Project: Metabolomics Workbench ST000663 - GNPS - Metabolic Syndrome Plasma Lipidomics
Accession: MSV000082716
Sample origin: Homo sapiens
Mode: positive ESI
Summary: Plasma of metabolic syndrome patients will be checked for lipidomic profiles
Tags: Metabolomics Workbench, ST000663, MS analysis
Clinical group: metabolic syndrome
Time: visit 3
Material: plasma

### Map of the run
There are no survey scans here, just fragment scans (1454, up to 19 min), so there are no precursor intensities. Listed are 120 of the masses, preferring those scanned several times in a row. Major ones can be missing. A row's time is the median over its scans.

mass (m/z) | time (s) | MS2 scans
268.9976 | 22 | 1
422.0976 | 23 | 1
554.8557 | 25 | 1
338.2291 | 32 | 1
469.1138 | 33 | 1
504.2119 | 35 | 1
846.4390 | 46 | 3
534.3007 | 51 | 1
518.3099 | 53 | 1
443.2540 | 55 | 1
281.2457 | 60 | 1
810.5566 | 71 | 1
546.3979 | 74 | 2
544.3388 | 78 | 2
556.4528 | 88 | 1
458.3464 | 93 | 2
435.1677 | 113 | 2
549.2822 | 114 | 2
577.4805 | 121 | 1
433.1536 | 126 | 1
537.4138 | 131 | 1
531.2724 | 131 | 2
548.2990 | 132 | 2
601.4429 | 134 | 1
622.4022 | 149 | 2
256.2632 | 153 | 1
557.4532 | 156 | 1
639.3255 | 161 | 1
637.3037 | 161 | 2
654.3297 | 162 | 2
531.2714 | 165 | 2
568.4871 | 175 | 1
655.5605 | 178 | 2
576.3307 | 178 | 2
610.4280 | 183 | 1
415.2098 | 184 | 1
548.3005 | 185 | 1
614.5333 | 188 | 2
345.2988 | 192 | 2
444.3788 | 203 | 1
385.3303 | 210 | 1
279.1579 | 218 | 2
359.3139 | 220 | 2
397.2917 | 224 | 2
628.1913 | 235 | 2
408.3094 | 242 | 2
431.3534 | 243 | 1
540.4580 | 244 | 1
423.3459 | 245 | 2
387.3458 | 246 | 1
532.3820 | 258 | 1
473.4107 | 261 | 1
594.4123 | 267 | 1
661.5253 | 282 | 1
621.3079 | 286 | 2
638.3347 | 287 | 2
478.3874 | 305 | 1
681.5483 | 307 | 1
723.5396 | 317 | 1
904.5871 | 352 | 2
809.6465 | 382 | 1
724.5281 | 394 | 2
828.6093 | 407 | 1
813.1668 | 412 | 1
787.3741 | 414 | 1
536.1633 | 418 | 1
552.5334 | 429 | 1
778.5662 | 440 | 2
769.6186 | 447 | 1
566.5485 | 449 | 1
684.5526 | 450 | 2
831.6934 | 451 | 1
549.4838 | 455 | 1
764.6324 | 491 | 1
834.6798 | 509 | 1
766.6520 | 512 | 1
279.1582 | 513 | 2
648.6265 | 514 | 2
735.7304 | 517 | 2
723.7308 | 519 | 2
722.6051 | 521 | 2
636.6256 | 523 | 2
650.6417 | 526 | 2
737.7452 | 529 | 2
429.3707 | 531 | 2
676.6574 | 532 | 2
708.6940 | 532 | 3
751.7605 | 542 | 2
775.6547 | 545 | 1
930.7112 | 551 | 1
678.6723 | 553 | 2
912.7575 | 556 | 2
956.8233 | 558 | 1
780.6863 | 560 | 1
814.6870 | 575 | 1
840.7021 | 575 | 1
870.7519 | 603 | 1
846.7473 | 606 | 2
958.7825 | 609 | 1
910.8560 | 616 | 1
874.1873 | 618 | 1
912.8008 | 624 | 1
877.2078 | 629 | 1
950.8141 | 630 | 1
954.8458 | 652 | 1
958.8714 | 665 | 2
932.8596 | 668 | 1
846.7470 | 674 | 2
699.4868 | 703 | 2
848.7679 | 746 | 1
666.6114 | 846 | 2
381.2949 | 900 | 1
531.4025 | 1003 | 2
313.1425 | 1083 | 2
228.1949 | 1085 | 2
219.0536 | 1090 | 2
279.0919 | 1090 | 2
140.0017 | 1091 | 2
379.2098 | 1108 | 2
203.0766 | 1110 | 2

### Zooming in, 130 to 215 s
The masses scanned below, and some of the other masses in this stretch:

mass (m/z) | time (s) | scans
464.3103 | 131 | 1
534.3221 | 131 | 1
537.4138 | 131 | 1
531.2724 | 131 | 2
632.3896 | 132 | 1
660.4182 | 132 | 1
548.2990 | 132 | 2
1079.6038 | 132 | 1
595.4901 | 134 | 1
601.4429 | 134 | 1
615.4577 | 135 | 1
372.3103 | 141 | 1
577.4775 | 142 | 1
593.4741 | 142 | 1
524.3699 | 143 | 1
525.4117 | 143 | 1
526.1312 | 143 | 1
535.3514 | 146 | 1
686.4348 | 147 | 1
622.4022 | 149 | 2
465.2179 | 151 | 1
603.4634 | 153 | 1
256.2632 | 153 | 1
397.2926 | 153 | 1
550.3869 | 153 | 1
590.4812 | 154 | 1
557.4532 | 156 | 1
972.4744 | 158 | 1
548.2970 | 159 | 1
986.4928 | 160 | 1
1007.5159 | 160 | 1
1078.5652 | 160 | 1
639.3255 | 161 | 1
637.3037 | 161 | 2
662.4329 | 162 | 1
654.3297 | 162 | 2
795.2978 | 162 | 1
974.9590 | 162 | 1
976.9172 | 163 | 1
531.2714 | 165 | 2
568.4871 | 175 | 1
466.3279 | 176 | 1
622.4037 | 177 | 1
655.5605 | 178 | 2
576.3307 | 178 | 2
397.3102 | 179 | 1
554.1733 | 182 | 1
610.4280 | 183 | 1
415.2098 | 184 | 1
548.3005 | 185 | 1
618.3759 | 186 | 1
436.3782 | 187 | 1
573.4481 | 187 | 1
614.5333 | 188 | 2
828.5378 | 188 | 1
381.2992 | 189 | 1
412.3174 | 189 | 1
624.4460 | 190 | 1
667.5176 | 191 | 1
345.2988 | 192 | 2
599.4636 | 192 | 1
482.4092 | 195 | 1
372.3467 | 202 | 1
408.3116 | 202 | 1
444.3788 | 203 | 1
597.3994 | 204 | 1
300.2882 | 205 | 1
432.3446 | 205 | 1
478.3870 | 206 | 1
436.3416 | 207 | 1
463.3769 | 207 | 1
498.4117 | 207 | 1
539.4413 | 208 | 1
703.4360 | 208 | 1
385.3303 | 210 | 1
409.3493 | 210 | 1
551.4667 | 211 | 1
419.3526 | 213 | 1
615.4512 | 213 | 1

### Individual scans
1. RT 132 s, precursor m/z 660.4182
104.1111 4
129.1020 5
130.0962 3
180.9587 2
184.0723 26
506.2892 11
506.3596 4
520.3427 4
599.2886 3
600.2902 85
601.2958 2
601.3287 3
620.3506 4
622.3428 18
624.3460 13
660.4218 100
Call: Ion formula probably C32H64NNaO9P+. Another ion of the same compound would help confirm this.

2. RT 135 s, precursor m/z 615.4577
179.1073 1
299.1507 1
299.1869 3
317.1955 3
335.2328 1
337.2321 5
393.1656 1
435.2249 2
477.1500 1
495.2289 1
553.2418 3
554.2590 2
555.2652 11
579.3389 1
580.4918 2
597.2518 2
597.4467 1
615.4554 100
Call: Ion formula C36H64NaO6+; adduct and structure open. Another ion of the same compound would help confirm this.

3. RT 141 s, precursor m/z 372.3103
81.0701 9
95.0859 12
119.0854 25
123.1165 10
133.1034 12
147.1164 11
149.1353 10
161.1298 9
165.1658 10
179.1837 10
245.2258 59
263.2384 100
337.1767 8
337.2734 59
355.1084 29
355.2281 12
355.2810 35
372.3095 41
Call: Lipid MG 18:2 (C21H38O4, [M+NH4]+); chains and positions are not fixed. Estimated probability 0.94.
Annotated peaks:
- 81.0701 C6H9+
- 95.0859 C7H11+
- 119.0854 C9H11+
- 123.1165 C9H15+
- 147.1164 C11H15+
- 245.2258 C18H29+
- 263.2384 C18H31O+
- 337.2734 C21H37O3+ loss of H2O + NH3
- 372.3095 C21H42NO4+ (precursor)

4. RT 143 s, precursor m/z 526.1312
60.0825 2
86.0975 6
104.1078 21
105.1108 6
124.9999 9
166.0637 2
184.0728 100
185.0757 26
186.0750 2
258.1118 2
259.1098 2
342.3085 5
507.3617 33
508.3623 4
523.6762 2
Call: Fragments with one fitting formula: 104.1078 C5H14NO+, 86.0975 C5H12N+. No formula scored well. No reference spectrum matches.

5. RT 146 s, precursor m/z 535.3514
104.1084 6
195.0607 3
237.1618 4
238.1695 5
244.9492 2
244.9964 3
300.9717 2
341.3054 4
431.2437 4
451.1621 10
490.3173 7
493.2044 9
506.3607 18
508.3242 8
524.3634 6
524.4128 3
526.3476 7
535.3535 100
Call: No formula scored well. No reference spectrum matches.

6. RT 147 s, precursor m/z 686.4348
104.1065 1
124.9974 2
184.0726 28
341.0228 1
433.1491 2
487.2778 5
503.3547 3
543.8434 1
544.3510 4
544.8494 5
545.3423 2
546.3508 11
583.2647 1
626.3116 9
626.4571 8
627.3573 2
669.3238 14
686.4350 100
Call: A weak lead: PS 30:2, C36H66NO10P, [M+H-H2O]+.

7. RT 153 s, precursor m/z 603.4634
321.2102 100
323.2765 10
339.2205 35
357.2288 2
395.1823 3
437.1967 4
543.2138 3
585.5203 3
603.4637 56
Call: Candidate ion formulas, none certain: C34H67O6S+, score 0.09. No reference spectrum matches.

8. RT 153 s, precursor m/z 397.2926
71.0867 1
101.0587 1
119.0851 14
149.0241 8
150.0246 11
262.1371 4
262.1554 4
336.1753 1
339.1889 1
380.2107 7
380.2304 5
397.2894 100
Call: Ion formula probably C21H42NaO5+. Another ion of the same compound would help confirm this.

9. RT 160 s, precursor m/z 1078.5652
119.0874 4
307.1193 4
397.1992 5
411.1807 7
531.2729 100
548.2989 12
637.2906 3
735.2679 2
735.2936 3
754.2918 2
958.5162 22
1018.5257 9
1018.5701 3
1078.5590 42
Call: Ion formula probably C66H80NO12+. Another ion of the same compound would help confirm this. Some main peaks are unassigned, so the spectrum may be mixed.

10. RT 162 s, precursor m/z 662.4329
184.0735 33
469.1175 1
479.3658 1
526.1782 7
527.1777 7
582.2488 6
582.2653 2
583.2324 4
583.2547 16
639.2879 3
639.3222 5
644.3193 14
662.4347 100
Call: Ion formula probably C34H65NO9P+. A better scan would help confirm this.

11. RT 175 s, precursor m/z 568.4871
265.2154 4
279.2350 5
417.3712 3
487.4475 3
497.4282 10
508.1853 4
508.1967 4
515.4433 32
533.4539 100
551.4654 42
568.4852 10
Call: Ion formula probably C34H66NO5+. Estimated probability 0.58.
Annotated peaks:
- 515.4433 C34H59O3+ loss of 2 H2O + NH3
- 533.4539 C34H61O4+ loss of H2O + NH3
- 551.4654 C34H63O5+ loss of NH3

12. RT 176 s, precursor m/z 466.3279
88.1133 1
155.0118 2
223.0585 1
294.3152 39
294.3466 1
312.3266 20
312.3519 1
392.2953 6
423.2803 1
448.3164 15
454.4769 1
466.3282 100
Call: C23H49NO6P+; most likely C23H48NO6P as [M+H]+. No structure assigned. Estimated probability 0.98. Class: Glycerophospholipids.
Annotated peaks:
- 294.3152 C20H40N+ loss of C3H9O6P
- 312.3266 C20H42NO+ loss of C3H7O5P
- 392.2953 C20H43NO4P+ loss of C3H6O2
- 448.3164 C23H47NO5P+ loss of H2O
- 466.3282 C23H49NO6P+ (precursor)

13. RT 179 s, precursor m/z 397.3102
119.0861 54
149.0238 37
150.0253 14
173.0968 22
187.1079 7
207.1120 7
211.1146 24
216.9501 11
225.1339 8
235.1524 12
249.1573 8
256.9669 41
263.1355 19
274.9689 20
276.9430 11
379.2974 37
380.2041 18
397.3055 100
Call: Fragments with one fitting formula: 119.0861 C9H11+. No formula scored well. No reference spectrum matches.

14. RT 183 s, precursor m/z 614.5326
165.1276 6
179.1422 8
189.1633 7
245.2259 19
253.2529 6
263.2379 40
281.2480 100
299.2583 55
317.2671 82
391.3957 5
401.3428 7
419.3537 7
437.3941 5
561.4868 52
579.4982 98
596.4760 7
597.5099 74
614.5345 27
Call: Ion formula C36H72NO6+; adduct and structure open. Estimated probability 0.95.
Annotated peaks:
- 165.1276 C11H17O+
- 179.1422 C12H19O+
- 189.1633 C14H21+
- 245.2259 C18H29+
- 253.2529 C17H33O+
- 263.2379 C18H31O+
- 281.2480 C18H33O2+
- 299.2583 C18H35O3+
- 317.2671 C18H37O4+
- 391.3957 C27H51O+
- 561.4868 C36H65O4+ loss of 2 H2O + NH3
- 579.4982 C36H67O5+ loss of H2O + NH3
- 597.5099 C36H69O6+ loss of NH3
- 614.5345 C36H72NO6+ (precursor)

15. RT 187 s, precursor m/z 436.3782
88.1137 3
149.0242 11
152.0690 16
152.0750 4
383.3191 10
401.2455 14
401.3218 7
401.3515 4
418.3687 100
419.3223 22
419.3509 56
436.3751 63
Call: Ion formula C27H50NO3+; adduct and structure open. Estimated probability 0.91.
Annotated peaks:
- 418.3687 C27H48NO2+ loss of H2O
- 419.3509 C27H47O3+ loss of NH3
- 436.3751 C27H50NO3+ (precursor)

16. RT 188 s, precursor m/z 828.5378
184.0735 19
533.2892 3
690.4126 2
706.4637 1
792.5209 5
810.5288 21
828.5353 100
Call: Losses from the precursor: H2O to 810.5288, 2 H2O to 792.5209. No formula scored well. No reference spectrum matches.

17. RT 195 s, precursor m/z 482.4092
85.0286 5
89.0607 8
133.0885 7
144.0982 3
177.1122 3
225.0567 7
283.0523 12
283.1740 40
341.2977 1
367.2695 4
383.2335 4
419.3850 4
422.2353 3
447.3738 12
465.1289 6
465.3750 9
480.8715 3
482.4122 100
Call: Losses from the precursor: H2O + NH3 to 447.3738. Fragments with one fitting formula: 89.0607 C4H9O2+, 85.0286 C4H5O2+. No formula scored well. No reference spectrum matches.

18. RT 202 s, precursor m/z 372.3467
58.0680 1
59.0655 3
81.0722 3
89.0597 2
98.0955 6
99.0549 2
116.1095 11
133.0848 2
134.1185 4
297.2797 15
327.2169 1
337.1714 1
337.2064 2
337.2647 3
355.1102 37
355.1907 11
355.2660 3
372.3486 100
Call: Ion formula probably C22H46NO3+. A better scan would help confirm this.

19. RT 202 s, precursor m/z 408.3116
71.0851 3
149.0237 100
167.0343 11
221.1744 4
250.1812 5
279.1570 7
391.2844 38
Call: C24H42NO4+; most likely C24H38O4 as [M+NH4]+. No structure assigned. Estimated probability 0.96.
Annotated peaks:
- 149.0237 C8H5O3+
- 167.0343 C8H7O4+
- 221.1744 C11H25O4+ loss of C13H17N
- 250.1812 C15H24NO2+ loss of C9H18O2
- 391.2844 C24H39O4+ loss of NH3
Chance of each structure for C24H38O4 [M+NH4]+:
- Bis(2-ethylhexyl) terephthalate, CCCCC(CC)COC(=O)c1ccc(C(=O)OCC(CC)CCCC)cc1: 0.43
- bis(2-ethylhexyl) benzene-1,3-dicarboxylate, CCCCC(CC)COC(=O)c1cccc(C(=O)OCC(CC)CCCC)c1: 0.05
- other: 0.52

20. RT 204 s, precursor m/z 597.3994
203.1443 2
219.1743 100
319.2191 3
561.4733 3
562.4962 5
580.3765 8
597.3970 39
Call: Candidate ion formulas, none certain: C34H53N4O5+, score 0.33; C39H53N2O3+, score 0.13. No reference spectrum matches.

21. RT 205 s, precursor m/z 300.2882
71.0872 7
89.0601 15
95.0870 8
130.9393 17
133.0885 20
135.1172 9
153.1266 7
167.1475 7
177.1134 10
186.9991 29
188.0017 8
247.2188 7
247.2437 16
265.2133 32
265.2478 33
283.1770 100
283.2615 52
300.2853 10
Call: Ion formula probably C18H38NO2+. This spectrum alone may not be enough to confirm it.

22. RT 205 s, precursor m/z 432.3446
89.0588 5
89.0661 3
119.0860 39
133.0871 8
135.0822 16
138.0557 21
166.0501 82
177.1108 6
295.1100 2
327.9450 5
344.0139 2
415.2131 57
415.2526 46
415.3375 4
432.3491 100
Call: Fragments with one fitting formula: 138.0557 C7H8NO2+, 119.0860 C9H11+, 89.0588 C4H9O2+. No formula scored well. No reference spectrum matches.

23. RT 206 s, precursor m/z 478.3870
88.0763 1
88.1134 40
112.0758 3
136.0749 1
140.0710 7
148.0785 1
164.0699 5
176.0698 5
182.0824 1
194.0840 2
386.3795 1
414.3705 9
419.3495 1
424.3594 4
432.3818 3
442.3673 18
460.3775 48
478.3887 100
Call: Ion formula C29H52NO4+; adduct and structure open. Estimated probability 0.99. Class: Steroids and steroid derivatives.
Annotated peaks:
- 112.0758 C6H10NO+
- 140.0710 C7H10NO2+
- 164.0699 C9H10NO2+
- 176.0698 C10H10NO2+
- 424.3594 C29H46NO+ loss of 3 H2O
- 432.3818 C28H50NO2+ loss of CH2O2
- 442.3673 C29H48NO2+ loss of 2 H2O
- 460.3775 C29H50NO3+ loss of H2O
- 478.3887 C29H52NO4+ (precursor)

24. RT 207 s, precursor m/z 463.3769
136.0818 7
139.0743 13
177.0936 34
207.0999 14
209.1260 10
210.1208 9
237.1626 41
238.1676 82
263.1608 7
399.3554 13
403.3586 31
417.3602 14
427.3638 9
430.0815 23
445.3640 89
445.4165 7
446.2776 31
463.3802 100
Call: Ion formula probably C29H51O4+. A better scan would help confirm this.

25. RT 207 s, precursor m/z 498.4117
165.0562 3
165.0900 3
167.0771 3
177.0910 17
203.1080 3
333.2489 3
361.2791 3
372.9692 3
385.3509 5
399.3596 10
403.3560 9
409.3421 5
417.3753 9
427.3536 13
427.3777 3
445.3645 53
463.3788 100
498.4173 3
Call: C29H56NO5+; most likely C29H52O5 as [M+NH4]+. No structure assigned. Estimated probability 0.97.
Annotated peaks:
- 177.0910 C11H13O2+
- 399.3596 C28H47O+
- 403.3560 C27H47O2+
- 417.3753 C28H49O2+
- 463.3788 C29H51O4+ loss of H2O + NH3
- 498.4173 C29H56NO5+ (precursor)

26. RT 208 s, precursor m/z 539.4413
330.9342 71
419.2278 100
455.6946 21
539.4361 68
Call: Ion formula C31H59N2O5+; adduct and structure open. Another ion of the same compound would help confirm this.

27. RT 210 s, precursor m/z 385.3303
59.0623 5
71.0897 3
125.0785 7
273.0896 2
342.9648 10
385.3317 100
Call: Ion formula probably C23H45O4+. Another ion of the same compound would help confirm this.

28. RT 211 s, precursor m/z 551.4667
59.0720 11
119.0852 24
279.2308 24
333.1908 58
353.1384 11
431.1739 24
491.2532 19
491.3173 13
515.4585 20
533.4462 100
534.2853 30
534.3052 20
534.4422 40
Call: Losses from the precursor: NH3 to 534.4422. Fragments with one fitting formula: 119.0852 C9H11+. No formula scored well. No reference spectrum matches.

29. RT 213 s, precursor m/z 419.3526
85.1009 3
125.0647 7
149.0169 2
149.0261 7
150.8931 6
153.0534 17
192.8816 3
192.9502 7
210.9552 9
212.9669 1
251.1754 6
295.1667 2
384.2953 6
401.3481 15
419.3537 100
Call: Ion formula probably C27H47O3+. A better scan would help confirm this.

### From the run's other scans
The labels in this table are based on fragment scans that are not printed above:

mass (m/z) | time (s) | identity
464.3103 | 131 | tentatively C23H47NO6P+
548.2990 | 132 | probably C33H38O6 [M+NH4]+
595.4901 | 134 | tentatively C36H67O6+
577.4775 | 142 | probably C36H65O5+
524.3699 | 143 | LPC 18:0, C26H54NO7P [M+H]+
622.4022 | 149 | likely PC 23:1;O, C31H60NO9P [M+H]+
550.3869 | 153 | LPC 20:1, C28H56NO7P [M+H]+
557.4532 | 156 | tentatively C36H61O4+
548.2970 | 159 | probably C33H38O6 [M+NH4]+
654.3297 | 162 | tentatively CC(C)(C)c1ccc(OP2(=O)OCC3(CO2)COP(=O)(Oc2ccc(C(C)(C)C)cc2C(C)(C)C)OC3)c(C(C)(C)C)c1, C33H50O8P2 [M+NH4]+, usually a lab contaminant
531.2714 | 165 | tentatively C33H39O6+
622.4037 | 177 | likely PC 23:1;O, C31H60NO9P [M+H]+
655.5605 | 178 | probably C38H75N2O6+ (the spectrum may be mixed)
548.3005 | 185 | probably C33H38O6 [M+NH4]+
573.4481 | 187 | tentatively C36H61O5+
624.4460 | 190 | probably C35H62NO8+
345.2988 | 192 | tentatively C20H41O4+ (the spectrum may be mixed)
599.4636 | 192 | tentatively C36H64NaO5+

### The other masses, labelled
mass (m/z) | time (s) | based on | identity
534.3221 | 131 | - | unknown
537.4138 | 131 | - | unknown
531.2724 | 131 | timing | probably [M+H]+ of the molecule that gives 548.2990 (C33H38O6)
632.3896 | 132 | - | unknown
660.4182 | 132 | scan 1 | tentatively C32H64NNaO9P+
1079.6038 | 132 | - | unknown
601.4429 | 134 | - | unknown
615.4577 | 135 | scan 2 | probably C36H64NaO6+
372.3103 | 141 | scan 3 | MG 18:2, C21H38O4 [M+NH4]+
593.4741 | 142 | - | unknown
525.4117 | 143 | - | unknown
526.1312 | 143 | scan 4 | unknown
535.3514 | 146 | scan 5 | unknown
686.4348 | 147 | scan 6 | tentatively PS 30:2, C36H66NO10P [M+H-H2O]+
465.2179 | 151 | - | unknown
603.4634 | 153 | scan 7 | unknown
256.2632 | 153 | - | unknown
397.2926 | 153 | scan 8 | tentatively C21H42NaO5+
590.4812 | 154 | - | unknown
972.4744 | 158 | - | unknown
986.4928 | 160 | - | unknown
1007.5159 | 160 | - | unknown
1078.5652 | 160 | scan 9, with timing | probably [2M+NH4]+ of the molecule that gives 548.2970 (C33H38O6)
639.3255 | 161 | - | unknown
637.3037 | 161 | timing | probably [M+H]+ of the molecule that gives 654.3297 (C33H50O8P2), usually a lab contaminant
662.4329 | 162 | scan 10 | tentatively C34H65NO9P+
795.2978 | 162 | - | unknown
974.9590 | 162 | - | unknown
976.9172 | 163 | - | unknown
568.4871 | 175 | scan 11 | tentatively C34H66NO5+
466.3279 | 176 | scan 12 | probably C23H48NO6P [M+H]+
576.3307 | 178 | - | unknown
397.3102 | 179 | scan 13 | unknown
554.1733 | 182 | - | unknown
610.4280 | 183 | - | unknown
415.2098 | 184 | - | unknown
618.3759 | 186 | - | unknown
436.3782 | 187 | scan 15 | C27H50NO3+
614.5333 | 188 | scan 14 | C36H72NO6+
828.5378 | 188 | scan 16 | unknown
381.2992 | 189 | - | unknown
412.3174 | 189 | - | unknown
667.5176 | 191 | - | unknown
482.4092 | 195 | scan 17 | unknown
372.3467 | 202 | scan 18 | tentatively C22H46NO3+
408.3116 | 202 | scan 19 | probably C24H38O4 [M+NH4]+
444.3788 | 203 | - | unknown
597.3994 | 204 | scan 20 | unknown
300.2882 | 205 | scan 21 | tentatively C18H38NO2+
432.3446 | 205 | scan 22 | unknown
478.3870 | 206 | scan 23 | C29H52NO4+
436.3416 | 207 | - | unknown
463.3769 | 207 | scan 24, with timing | probably [M+H-H2O]+ of the molecule that gives 498.4117 (C29H52O5)
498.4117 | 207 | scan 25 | probably C29H52O5 [M+NH4]+
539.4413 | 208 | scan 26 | probably C31H59N2O5+
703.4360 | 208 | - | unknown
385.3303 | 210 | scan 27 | tentatively C23H45O4+
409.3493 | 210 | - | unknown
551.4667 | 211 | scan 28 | unknown
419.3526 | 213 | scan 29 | tentatively C27H47O3+
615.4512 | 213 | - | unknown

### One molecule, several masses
- At 132 s, 2 masses probably come from one molecule, C33H38O6: 548.2990 [M+NH4]+ and 531.2724 [M+H]+.
- At 159 s, 2 masses probably come from one molecule, C33H38O6: 548.2970 [M+NH4]+ and 1078.5652 [2M+NH4]+.
- At 162 s, 2 masses probably come from one molecule, tentatively CC(C)(C)c1ccc(OP2(=O)OCC3(CO2)COP(=O)(Oc2ccc(C(C)(C)C)cc2C(C)(C)C)OC3)c(C(C)(C)C)c1 (C33H50O8P2), usually a lab contaminant: 654.3297 [M+NH4]+ and 637.3037 [M+H]+.
- At 207 s, 2 masses probably come from one molecule, C29H52O5: 498.4117 [M+NH4]+ and 463.3769 [M+H-H2O]+.